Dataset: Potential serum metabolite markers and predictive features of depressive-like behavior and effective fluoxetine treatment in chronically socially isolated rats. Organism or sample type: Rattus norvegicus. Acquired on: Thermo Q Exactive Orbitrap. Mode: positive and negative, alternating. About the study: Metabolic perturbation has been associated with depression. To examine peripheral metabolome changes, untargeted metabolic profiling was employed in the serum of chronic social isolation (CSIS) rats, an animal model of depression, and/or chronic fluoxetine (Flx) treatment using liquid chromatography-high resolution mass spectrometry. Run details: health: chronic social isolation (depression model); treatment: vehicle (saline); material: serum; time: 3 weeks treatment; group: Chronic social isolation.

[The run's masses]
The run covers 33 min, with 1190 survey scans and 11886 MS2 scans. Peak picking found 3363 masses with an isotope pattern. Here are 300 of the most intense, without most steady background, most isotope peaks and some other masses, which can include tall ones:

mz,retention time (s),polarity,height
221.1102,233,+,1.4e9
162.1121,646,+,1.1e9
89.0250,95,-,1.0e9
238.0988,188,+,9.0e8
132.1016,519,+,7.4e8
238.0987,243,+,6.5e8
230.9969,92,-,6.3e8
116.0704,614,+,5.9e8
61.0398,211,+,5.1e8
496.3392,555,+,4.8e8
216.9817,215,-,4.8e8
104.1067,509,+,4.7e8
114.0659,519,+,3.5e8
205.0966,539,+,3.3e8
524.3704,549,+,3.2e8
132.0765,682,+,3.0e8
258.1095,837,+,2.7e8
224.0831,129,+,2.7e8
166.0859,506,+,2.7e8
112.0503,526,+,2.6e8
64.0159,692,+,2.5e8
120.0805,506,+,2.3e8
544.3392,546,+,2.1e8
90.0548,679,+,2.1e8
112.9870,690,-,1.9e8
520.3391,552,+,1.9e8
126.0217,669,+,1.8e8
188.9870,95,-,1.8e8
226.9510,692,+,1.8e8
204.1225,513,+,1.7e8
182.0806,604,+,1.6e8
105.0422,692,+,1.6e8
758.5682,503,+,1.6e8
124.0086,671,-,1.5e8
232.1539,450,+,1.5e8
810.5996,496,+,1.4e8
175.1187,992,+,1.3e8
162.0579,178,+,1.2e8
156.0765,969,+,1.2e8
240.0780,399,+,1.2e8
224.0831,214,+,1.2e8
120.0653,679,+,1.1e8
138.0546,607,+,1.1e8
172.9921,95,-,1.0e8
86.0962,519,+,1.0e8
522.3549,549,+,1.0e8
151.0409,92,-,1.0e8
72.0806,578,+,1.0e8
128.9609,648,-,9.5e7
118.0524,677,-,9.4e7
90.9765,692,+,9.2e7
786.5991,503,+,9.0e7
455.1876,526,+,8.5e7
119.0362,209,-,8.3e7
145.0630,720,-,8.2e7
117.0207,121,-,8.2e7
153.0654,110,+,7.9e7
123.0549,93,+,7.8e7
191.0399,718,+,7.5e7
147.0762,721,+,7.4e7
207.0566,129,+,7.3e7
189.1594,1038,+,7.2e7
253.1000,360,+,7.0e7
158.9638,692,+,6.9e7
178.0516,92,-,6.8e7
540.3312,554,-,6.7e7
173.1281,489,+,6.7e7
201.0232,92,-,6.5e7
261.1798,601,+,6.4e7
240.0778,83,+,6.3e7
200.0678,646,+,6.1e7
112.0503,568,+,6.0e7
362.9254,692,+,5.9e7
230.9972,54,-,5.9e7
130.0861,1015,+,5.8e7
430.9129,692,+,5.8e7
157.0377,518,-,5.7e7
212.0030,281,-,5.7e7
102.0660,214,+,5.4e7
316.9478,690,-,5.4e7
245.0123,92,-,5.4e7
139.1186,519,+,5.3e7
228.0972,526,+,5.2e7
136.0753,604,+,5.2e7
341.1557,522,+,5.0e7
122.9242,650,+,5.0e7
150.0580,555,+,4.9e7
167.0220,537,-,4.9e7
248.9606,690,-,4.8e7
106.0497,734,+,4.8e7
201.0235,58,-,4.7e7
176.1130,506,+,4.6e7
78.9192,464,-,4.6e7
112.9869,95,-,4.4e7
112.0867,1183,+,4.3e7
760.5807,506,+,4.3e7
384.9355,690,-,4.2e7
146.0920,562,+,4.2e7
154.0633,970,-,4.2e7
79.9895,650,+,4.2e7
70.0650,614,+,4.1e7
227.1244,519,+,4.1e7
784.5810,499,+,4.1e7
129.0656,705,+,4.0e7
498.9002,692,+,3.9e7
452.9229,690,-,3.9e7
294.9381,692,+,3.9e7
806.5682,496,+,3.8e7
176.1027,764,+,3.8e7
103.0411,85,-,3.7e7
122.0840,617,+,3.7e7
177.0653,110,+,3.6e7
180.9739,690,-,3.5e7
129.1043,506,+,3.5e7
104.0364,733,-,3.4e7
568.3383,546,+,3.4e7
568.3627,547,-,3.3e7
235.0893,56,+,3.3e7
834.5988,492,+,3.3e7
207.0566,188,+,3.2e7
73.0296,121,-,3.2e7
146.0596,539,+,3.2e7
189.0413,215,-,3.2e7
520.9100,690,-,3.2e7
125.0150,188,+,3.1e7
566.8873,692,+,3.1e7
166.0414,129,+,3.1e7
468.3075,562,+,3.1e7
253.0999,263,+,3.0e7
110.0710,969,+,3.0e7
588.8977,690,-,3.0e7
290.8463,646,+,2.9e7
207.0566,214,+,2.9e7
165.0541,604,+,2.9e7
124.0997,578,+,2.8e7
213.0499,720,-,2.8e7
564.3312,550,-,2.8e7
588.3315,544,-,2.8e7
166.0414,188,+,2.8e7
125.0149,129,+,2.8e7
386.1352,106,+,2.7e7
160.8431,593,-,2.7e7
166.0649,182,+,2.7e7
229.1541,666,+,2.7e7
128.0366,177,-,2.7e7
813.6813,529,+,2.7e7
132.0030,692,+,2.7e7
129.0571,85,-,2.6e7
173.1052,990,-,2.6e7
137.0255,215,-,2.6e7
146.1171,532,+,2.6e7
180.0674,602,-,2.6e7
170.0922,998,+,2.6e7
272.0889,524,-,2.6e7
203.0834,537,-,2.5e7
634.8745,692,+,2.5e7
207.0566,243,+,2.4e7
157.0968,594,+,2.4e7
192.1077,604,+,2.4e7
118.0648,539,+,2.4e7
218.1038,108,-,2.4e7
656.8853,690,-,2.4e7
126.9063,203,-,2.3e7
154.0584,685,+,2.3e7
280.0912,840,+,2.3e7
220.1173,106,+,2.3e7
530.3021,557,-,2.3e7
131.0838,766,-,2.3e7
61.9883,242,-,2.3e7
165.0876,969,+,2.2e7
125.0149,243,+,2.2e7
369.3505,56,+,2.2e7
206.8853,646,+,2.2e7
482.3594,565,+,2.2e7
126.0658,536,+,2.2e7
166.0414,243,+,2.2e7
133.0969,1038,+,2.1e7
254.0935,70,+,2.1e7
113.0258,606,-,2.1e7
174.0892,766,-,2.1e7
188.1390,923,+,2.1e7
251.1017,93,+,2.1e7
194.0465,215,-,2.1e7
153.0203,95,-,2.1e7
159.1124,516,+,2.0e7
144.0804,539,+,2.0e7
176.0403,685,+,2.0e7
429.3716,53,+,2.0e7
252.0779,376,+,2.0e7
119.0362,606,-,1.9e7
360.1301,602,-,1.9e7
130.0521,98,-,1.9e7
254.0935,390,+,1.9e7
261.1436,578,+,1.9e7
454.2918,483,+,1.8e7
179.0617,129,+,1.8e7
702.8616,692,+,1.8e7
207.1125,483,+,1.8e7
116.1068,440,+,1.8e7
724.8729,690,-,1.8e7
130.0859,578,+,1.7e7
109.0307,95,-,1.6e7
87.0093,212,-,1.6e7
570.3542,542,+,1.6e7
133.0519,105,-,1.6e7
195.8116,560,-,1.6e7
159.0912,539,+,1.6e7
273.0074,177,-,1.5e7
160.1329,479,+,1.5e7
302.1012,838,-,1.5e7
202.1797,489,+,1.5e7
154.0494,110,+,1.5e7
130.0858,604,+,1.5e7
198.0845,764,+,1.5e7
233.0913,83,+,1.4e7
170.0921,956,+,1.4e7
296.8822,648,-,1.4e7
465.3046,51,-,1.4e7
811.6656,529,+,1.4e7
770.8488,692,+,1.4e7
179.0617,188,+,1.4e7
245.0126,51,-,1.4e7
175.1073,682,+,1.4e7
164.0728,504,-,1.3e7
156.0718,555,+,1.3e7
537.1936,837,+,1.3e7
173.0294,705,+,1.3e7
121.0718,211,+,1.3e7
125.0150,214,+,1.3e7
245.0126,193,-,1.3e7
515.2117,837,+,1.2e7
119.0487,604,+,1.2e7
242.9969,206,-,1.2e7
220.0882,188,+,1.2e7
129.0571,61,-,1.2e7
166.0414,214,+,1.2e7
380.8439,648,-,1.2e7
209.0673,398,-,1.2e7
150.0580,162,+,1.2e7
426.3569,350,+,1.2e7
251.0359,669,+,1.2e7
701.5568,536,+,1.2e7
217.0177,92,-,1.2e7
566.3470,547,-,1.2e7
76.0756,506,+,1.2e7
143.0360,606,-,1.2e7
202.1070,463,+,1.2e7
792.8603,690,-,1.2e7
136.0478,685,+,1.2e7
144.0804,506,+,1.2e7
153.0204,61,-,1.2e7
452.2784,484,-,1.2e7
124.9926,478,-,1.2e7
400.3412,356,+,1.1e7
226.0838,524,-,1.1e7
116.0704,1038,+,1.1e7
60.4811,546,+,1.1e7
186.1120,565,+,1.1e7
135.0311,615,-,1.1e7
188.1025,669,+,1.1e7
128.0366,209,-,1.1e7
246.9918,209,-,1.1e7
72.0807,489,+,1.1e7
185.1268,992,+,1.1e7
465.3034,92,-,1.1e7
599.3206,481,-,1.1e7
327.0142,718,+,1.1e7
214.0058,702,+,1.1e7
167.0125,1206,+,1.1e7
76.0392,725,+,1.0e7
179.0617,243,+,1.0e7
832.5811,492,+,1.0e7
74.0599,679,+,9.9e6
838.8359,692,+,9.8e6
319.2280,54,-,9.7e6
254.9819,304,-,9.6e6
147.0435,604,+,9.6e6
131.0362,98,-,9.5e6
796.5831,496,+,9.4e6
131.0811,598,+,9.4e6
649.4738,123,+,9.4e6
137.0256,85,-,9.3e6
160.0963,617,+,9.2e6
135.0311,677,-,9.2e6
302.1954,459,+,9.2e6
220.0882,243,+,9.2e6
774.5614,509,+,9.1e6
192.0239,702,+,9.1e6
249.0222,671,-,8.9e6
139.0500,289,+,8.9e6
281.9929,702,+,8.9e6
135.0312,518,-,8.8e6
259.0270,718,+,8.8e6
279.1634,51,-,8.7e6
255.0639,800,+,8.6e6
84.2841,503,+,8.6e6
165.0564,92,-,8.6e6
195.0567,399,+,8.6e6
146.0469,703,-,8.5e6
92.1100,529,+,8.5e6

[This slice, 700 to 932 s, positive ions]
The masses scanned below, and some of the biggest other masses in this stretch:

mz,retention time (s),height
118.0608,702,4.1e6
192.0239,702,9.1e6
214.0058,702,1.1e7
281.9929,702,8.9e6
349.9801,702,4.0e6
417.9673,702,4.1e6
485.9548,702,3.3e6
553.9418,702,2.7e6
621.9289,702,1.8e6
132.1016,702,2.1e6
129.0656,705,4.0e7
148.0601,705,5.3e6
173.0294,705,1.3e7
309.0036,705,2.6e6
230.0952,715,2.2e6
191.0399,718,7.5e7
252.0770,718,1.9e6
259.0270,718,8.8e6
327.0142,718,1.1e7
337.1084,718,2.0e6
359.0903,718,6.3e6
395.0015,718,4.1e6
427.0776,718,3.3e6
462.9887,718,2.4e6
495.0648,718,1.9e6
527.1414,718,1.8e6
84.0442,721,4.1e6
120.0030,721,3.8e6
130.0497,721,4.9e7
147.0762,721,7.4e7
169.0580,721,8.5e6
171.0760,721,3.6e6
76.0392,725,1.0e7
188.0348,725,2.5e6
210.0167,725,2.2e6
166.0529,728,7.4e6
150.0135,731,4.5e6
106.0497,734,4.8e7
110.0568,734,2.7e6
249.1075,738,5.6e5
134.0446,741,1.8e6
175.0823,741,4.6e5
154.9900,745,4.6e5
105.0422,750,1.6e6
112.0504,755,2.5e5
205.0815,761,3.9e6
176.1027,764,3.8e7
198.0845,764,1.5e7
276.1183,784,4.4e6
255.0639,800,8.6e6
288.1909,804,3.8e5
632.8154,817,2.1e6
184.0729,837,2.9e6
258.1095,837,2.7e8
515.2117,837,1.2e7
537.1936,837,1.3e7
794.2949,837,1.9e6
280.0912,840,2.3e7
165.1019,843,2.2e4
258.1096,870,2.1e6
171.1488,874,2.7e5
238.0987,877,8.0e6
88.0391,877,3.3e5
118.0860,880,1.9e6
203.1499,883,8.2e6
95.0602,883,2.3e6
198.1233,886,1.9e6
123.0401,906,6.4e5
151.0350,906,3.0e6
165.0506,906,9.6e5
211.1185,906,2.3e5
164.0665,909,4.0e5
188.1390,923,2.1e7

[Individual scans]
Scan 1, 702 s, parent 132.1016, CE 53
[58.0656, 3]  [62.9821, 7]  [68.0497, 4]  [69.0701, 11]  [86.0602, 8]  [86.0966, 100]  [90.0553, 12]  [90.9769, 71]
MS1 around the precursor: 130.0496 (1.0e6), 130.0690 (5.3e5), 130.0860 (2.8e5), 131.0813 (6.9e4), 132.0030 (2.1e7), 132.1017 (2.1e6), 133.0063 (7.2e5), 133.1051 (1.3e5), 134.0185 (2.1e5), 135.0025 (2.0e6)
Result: Tentatively Leucine, CC(C)CC(N)C(=O)O or a related isomer (C6H13NO2, [M+H]+). Class: Carboxylic acids and derivatives. The spectrum may be mixed.
Assigned peaks: 90.0553 C3H8NO2+; 86.0966 C5H12N+; 86.0602 C4H8NO+; 69.0701 C5H9+

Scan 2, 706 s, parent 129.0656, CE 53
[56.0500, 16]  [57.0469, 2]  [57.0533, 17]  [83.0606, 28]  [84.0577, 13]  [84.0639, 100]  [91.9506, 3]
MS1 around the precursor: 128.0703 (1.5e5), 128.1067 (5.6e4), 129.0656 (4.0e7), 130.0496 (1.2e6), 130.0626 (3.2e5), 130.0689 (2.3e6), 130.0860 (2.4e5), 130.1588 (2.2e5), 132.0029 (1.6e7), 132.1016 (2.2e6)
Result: The ion is C5H9N2O2+. Much of the strong signal is not assigned to this ion.

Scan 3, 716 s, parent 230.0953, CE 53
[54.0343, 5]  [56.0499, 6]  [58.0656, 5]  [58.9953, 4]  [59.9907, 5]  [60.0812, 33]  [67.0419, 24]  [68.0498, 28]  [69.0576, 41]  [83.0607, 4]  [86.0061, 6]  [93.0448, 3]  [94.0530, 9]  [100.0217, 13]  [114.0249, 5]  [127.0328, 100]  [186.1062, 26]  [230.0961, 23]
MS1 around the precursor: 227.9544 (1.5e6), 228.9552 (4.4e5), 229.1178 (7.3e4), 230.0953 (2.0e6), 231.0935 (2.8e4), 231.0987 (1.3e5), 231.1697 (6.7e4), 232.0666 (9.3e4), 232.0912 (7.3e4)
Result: C9H15N3O2S, seen as [M+H]+. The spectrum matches Ergothioneine, C[N+](C)(C)C(Cc1c[nH]c(=S)[nH]1)C(=O)[O-] (MSI level 2). (Organic acids and derivatives / Carboxylic acids and derivatives).
Assigned peaks: 230.0961 C9H16N3O2S+ precursor; 186.1062 C8H16N3S+; 127.0328 C5H7N2S+; 100.0217 C4H6NS+; 93.0448 C5H5N2+; 86.0061 C3H4NS+; 83.0607 C4H7N2+; 68.0498 C4H6N+; 60.0812 C3H10N+ protonated trimethylamine; 59.9907 CH2NS+; 58.9953 C2H3S+; 58.0656 C3H8N+; 56.0499 C3H6N+; 54.0343 C3H4N+

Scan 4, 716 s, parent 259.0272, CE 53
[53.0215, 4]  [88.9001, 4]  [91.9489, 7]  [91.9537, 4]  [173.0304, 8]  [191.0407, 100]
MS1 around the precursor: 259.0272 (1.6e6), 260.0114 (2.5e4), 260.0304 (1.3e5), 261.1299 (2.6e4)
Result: Ion formula probably C13H13ClKO+. Another ion of the same compound would help confirm this. Much of the strong signal is not assigned to this ion.

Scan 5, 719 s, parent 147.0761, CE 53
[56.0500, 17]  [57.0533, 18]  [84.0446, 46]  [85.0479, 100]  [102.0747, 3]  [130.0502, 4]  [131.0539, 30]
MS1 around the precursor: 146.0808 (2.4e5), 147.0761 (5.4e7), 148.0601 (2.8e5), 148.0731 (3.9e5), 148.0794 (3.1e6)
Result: The ion is C5H11N2O3+. Much of the strong signal is not assigned to this ion.

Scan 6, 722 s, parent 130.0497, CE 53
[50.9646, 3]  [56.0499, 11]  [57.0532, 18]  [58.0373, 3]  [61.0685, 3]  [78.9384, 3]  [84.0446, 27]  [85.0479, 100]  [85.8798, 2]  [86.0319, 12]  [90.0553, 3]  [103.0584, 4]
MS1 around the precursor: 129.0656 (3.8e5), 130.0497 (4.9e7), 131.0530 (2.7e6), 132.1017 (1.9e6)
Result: Appears at about the same time as scan 5, and together they fit one molecule, C5H10N2O3, as [M+H]+ there and [M+H-NH3]+ here. So this ion is probably C5H8NO3+.

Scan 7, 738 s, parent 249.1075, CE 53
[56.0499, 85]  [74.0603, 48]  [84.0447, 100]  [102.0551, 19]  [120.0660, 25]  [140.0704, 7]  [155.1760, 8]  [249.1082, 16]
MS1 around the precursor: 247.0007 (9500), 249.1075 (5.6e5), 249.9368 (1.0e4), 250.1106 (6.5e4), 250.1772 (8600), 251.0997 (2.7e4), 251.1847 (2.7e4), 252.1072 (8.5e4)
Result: C9H17N2O6+; most likely C9H16N2O6 as [M+H]+. No structure assigned. Class: Carboxylic acids and derivatives.
Assigned peaks: 249.1082 C9H17N2O6+ precursor; 140.0704 C7H10NO2+; 120.0660 C4H10NO3+; 102.0551 C4H8NO2+; 84.0447 C4H6NO+; 74.0603 C3H8NO+; 56.0499 C3H6N+
Ranked candidates for C9H16N2O6 [M+H]+: gamma-glutamylthreonine, CC(O)C(NC(=O)CCC(N)C(=O)O)C(=O)O, p=0.10; Glu-Thr, CC(O)C(NC(=O)C(N)CCC(=O)O)C(=O)O, p=0.08; none of these, p=0.82

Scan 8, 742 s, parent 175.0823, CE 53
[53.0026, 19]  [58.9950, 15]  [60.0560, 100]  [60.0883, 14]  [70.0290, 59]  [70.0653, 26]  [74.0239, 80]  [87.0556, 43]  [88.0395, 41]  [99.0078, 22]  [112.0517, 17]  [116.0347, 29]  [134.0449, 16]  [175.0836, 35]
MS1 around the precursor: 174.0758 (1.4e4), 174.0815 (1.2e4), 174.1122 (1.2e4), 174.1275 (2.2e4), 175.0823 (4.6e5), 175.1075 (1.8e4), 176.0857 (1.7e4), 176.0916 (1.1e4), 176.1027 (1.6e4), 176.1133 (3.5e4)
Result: The ion is C5H11N4O3+. Class: Carboxylic acids and derivatives.
Assigned peaks: 175.0836 C5H11N4O3+ precursor; 116.0347 C4H6NO3+; 112.0517 C4H6N3O+; 88.0395 C3H6NO2+; 87.0556 C3H7N2O+; 74.0239 C2H4NO2+; 70.0653 C4H8N+; 70.0290 C3H4NO+; 53.0026 C3HO+
Ranked candidates for C5H10N4O3 [M+H]+: N=C(N)NC(=O)CC(N)C(=O)O (in silico), p=0.08; N=C(N)NC(CC(N)=O)C(=O)O (in silico), p=0.08; none of these, p=0.84

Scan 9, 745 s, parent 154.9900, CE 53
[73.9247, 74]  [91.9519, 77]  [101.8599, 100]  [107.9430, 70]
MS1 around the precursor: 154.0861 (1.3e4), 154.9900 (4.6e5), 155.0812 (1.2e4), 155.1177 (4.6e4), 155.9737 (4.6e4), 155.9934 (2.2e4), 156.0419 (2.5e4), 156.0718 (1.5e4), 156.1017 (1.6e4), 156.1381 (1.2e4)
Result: Reads as inorganic or metal-containing ion.

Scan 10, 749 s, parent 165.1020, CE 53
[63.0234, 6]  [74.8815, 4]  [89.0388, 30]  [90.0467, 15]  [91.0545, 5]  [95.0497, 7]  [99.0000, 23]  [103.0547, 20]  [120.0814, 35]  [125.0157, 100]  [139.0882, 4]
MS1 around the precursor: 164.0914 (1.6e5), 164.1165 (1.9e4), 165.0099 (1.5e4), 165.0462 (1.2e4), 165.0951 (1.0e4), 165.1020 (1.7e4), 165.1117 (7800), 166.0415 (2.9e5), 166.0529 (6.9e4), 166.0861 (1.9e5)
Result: C9H13N2O+; most likely C9H12N2O as [M+H]+. No structure assigned. Much of the strong signal is not assigned to this ion. The spectrum may be mixed.

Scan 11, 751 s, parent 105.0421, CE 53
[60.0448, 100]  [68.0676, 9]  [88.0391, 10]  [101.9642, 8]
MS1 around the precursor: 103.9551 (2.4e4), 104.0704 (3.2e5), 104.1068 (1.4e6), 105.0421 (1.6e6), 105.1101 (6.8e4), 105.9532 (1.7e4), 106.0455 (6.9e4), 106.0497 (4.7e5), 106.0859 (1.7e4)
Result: The ion is C4H6N2Na+. Another ion of the same compound would help confirm this. Much of the strong signal is not assigned to this ion.

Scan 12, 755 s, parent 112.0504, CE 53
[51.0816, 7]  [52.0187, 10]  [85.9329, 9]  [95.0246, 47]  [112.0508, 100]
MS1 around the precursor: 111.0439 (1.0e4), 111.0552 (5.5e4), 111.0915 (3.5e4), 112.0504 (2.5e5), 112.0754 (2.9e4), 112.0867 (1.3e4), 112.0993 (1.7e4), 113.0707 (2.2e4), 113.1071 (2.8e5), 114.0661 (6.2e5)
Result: Tentatively Cytosine, N=c1ccnc(O)[nH]1 or a related isomer (C4H5N3O, [M+H]+).
Assigned peaks: 112.0508 C4H6N3O+ precursor; 95.0246 C4H3N2O+; 52.0187 C3H2N+
Ranked candidates for C4H5N3O [M+H]+: Cytosine, N=c1ccnc(O)[nH]1, p=0.47; none of these, p=0.53

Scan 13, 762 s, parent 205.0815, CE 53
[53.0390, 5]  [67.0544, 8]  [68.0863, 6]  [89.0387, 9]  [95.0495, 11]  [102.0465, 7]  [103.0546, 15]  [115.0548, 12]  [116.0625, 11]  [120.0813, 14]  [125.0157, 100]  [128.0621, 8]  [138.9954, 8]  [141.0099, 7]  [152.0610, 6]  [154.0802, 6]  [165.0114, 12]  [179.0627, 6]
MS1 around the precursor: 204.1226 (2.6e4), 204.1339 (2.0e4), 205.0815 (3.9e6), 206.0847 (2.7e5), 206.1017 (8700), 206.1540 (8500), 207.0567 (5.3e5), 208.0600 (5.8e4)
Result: The ion is C7H13N2O5+. A better scan would help confirm this. Much of the strong signal is not assigned to this ion.

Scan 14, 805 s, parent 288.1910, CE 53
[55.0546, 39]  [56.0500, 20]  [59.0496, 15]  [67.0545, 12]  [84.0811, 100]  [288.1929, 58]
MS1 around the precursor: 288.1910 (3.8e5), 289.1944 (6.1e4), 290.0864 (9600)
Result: Ion formula probably C13H26N3O4+.
Assigned peaks: 288.1929 C13H26N3O4+ precursor; 84.0811 C5H10N+; 67.0545 C5H7+; 59.0496 C3H7O+; 56.0500 C3H6N+; 55.0546 C4H7+
Ranked candidates for C13H25N3O4 [M+H]+: COCC(=O)NCC1OCC(NC2CCNCC2)C1O, p=0.24; none of these, p=0.76

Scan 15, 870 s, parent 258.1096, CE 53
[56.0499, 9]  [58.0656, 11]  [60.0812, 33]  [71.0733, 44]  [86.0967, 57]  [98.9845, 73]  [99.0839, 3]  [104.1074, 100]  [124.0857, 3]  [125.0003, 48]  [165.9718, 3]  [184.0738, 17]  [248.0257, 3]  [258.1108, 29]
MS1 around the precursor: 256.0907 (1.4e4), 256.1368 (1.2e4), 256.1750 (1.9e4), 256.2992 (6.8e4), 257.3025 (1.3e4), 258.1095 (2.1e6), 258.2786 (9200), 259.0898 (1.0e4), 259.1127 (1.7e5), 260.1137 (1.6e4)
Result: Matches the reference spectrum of Glycero-3-phosphocholine. Formula C8H21NO6P, ion [M]+, structure OCC(O)COP(=O)(O)OCC[N+](C)(C)C.
Assigned peaks: 258.1108 C8H21NO6P+ precursor; 184.0738 C5H15NO4P+; 125.0003 C2H6O4P+; 104.1074 C5H14NO+; 98.9845 H4O4P+; 86.0967 C5H12N+; 60.0812 C3H10N+; 58.0656 C3H8N+; 56.0499 C3H6N+

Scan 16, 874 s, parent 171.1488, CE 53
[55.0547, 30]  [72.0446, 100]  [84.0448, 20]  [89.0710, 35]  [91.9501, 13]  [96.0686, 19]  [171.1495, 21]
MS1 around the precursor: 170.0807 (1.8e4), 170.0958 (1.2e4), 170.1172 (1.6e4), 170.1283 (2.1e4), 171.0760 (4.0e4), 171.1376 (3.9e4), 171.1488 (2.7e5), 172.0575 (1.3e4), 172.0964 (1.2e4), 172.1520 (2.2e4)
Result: C9H19N2O+; most likely C9H18N2O as [M+H]+. No structure assigned.
Assigned peaks: 171.1495 C9H19N2O+ precursor; 89.0710 C3H9N2O+; 84.0448 C4H6NO+; 72.0446 C3H6NO+; 55.0547 C4H7+
Ranked candidates for C9H18N2O [M+H]+: 3-Cyclohexyl-1,1-dimethylurea, CN(C)C(=O)NC1CCCCC1, p=0.13; N,N,4,4,6-pentamethyl-5,6-dihydro-1,3-oxazin-2-amine, CC1CC(C)(C)N=C(N(C)C)O1, p=0.11; none of these, p=0.76

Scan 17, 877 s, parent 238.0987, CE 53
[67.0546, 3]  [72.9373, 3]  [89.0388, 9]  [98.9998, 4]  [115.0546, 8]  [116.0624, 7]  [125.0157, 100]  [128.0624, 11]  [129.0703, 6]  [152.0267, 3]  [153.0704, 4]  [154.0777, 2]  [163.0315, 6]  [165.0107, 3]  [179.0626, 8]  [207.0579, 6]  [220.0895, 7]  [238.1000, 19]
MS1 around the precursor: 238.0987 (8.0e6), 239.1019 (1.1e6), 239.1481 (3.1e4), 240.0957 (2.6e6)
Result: Ketamine, C13H16ClNO, [M+H]+, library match (level 2). SMILES CNC1(c2ccccc2Cl)CCCCC1=O. Class: Benzenoids > Benzene and substituted derivatives.
Assigned peaks: 238.1000 C13H17ClNO+ precursor; 165.0107 C9H6ClO+; 163.0315 C10H8Cl+; 152.0267 C8H7ClN+; 129.0703 C10H9+; 128.0624 C10H8+•; 125.0157 C7H6Cl+ chlorobenzyl; 115.0546 C9H7+; 98.9998 C5H4Cl+; 89.0388 C7H5+; 67.0546 C5H7+

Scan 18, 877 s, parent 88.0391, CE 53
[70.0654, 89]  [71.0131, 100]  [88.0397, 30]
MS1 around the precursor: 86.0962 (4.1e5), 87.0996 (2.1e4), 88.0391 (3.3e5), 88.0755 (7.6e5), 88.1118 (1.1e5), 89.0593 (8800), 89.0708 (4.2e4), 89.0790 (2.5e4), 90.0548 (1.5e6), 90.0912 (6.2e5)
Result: The ion is C3H6NO2+.
Assigned peaks: 88.0397 C3H6NO2+ precursor; 71.0131 C3H3O2+

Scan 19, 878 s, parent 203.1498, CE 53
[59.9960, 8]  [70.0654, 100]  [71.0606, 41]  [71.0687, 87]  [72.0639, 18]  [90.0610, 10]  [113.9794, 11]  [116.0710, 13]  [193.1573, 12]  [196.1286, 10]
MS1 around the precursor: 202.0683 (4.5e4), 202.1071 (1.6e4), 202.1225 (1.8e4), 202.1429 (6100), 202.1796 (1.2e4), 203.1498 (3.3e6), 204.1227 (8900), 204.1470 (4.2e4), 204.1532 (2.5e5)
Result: C8H19N4O2+; most likely C8H18N4O2 as [M+H]+. No structure assigned. Class: Carboxylic acids and derivatives.
Assigned peaks: 116.0710 C5H10NO2+; 71.0606 C3H7N2+; 70.0654 C4H8N+
Ranked candidates for C8H18N4O2 [M+H]+: Symmetric dimethylarginine, CN=C(NC)NCCCC(N)C(=O)O, p=0.37; C[N+](C)=C(N)NCCCC(N)C(=O)[O-], p=0.05; none of these, p=0.58

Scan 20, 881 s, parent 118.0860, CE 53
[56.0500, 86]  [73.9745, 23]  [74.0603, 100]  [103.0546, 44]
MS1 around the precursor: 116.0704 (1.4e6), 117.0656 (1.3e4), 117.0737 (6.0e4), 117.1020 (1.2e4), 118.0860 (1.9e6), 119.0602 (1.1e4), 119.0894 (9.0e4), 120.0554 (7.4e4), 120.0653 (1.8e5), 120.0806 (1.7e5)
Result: The ion is C5H12NO2+.
Assigned peaks: 74.0603 C3H8NO+; 56.0500 C3H6N+

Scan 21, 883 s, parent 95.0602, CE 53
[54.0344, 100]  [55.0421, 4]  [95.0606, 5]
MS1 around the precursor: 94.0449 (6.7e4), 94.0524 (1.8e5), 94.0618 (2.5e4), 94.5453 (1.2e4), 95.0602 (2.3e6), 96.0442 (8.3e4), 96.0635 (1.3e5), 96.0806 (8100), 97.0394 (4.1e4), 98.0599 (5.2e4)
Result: The ion is C5H7N2+. May be an in-source fragment.
Assigned peaks: 95.0606 C5H7N2+ precursor; 54.0344 C3H4N+

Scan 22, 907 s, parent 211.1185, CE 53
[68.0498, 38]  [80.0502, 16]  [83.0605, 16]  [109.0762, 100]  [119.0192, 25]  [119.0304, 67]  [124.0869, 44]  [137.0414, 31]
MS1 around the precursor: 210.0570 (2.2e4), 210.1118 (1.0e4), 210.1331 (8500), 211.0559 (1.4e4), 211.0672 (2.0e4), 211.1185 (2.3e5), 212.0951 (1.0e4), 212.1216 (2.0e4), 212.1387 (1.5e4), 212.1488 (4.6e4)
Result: No annotation.

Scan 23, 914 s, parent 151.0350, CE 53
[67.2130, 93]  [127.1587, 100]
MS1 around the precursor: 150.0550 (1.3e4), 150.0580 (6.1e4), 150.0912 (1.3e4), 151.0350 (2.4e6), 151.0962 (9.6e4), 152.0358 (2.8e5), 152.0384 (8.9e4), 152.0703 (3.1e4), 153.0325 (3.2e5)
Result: Likely magnesium adduct ion: MgC5H7N2O2+. A better scan would help confirm this.

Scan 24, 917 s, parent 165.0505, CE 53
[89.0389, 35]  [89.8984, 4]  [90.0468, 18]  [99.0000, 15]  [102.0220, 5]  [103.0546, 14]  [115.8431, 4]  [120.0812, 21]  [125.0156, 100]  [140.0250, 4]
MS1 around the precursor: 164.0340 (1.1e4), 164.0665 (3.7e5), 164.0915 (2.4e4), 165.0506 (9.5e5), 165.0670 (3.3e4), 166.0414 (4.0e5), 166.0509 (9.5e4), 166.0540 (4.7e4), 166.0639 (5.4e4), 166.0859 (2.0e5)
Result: Unknown.

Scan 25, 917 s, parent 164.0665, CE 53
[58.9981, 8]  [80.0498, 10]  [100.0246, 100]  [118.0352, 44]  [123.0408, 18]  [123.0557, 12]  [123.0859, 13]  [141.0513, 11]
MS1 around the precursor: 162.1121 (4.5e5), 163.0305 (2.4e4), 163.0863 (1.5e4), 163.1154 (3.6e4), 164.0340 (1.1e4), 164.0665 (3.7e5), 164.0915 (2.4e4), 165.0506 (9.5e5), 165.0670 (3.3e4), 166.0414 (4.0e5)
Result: Likely magnesium adduct ion: MgC6H10N3O+.

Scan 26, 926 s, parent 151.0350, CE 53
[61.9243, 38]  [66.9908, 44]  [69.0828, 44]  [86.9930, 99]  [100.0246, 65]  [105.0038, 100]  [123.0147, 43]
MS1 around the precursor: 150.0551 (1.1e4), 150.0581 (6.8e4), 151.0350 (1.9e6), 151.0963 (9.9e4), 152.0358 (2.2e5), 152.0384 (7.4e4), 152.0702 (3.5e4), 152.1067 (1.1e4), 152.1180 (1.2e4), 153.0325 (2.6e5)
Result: Likely magnesium adduct ion: MgC5H7N2O2+. A better scan would help confirm this.

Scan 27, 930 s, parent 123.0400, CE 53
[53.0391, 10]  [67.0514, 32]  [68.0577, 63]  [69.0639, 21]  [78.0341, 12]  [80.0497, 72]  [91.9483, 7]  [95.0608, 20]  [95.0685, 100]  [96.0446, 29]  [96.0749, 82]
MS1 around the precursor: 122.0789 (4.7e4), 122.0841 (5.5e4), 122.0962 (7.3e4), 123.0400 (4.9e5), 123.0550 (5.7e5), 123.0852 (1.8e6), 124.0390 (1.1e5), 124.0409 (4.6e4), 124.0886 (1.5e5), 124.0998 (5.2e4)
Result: Unassigned. The spectrum may be mixed.

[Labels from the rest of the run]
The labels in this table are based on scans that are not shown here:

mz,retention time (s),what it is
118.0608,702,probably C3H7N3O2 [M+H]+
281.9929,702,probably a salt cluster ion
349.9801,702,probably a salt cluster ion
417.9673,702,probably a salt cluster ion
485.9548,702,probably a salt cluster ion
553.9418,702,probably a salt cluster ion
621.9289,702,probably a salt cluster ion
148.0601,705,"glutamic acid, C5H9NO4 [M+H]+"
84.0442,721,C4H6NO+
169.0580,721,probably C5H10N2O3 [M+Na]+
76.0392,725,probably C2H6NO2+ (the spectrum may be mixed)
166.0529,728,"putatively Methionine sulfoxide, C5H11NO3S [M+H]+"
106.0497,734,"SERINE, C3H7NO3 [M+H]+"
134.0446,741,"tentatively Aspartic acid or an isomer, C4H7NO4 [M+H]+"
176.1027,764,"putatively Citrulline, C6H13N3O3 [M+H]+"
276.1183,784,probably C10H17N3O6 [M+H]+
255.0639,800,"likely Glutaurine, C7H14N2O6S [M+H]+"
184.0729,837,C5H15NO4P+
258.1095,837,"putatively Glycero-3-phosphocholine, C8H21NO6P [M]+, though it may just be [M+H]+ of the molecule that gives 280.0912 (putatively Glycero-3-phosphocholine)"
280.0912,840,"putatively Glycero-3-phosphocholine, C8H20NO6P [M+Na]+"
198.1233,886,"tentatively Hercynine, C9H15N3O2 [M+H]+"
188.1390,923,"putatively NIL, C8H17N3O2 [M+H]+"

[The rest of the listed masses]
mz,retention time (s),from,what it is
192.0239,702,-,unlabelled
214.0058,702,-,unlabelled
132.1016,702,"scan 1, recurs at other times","tentatively Leucine or an isomer, C6H13NO2 [M+H]+ (the spectrum may be mixed) (perhaps background, or a peak's tail)"
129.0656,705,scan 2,probably C5H9N2O2+ (the spectrum may be mixed)
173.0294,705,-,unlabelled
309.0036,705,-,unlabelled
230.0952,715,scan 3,"putatively Ergothioneine, C9H15N3O2S [M+H]+"
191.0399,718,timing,probably [M+2Na-H]+ of the molecule that gives 169.0580 (C5H10N2O3)
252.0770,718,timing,probably [M+Na]+ of the molecule that gives 230.0952 (putatively Ergothioneine)
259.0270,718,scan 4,tentatively C13H13ClKO+ (the spectrum may be mixed)
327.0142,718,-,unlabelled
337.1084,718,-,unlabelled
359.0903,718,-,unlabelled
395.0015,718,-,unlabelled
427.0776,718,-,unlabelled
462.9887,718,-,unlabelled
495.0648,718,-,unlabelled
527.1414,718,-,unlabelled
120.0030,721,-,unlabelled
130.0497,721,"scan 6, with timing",probably [M+H-NH3]+ of the molecule that gives 169.0580 (C5H10N2O3)
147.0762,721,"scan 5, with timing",probably [M+H]+ of the molecule that gives 169.0580 (C5H10N2O3)
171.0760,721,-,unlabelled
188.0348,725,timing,probably [M+Na]+ of the molecule that gives 166.0529 (putatively Methionine sulfoxide)
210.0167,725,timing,probably [M+2Na-H]+ of the molecule that gives 166.0529 (putatively Methionine sulfoxide)
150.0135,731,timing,probably [M+2Na-H]+ of the molecule that gives 106.0497 (SERINE)
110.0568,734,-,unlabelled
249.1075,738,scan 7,probably C9H16N2O6 [M+H]+
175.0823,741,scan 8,C5H11N4O3+
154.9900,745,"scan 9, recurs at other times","probably an inorganic or metal-containing ion (perhaps background, or a peak's tail)"
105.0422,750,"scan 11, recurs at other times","probably C4H6N2Na+ (the spectrum may be mixed) (perhaps background, or a peak's tail)"
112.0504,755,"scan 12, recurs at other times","tentatively Cytosine or an isomer, C4H5N3O [M+H]+ (perhaps background, or a peak's tail)"
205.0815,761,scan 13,probably C7H13N2O5+ (the spectrum may be mixed)
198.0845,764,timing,probably [M+Na]+ of the molecule that gives 176.1027 (putatively Citrulline)
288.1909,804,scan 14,tentatively C13H26N3O4+
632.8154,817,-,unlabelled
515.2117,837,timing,probably [2M+H]+ of the molecule that gives 280.0912 (putatively Glycero-3-phosphocholine)
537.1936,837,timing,probably [2M+Na]+ of the molecule that gives 280.0912 (putatively Glycero-3-phosphocholine)
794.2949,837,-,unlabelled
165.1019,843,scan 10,probably C9H12N2O [M+H]+ (the spectrum may be mixed)
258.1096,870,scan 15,"putatively Glycero-3-phosphocholine, C8H21NO6P [M]+"
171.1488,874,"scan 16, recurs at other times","probably C9H18N2O [M+H]+ (perhaps background, or a peak's tail)"
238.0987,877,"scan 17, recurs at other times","putatively Ketamine, C13H16ClNO [M+H]+ (perhaps background, or a peak's tail)"
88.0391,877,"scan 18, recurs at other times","C3H6NO2+ (perhaps background, or a peak's tail)"
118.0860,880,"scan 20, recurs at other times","C5H12NO2+ (perhaps background, or a peak's tail)"
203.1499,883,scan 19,probably C8H18N4O2 [M+H]+
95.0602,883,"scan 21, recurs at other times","C5H7N2+ (perhaps background, or a peak's tail)"
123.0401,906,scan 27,unlabelled
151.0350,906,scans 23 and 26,probably a magnesium adduct ion
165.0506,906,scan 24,unlabelled
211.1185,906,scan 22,unlabelled
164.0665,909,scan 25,probably a magnesium adduct ion

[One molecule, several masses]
- At 715 s, 2 masses probably come from one molecule, putatively Ergothioneine (C9H15N3O2S): 230.0952 [M+H]+ and 252.0770 [M+Na]+.
- At 721 s, 4 masses probably come from one molecule, C5H10N2O3: 169.0580 [M+Na]+, 147.0762 [M+H]+, 191.0399 [M+2Na-H]+ and 130.0497 [M+H-NH3]+.
- At 728 s, 3 masses probably come from one molecule, putatively Methionine sulfoxide (C5H11NO3S): 166.0529 [M+H]+, 188.0348 [M+Na]+ and 210.0167 [M+2Na-H]+.
- At 734 s, 2 masses probably come from one molecule, SERINE (C3H7NO3): 106.0497 [M+H]+ and 150.0135 [M+2Na-H]+.
- At 764 s, 2 masses probably come from one molecule, putatively Citrulline (C6H13N3O3): 176.1027 [M+H]+ and 198.0845 [M+Na]+.
- At 840 s, 3 masses probably come from one molecule, putatively Glycero-3-phosphocholine (C8H20NO6P): 280.0912 [M+Na]+, 515.2117 [2M+H]+ and 537.1936 [2M+Na]+.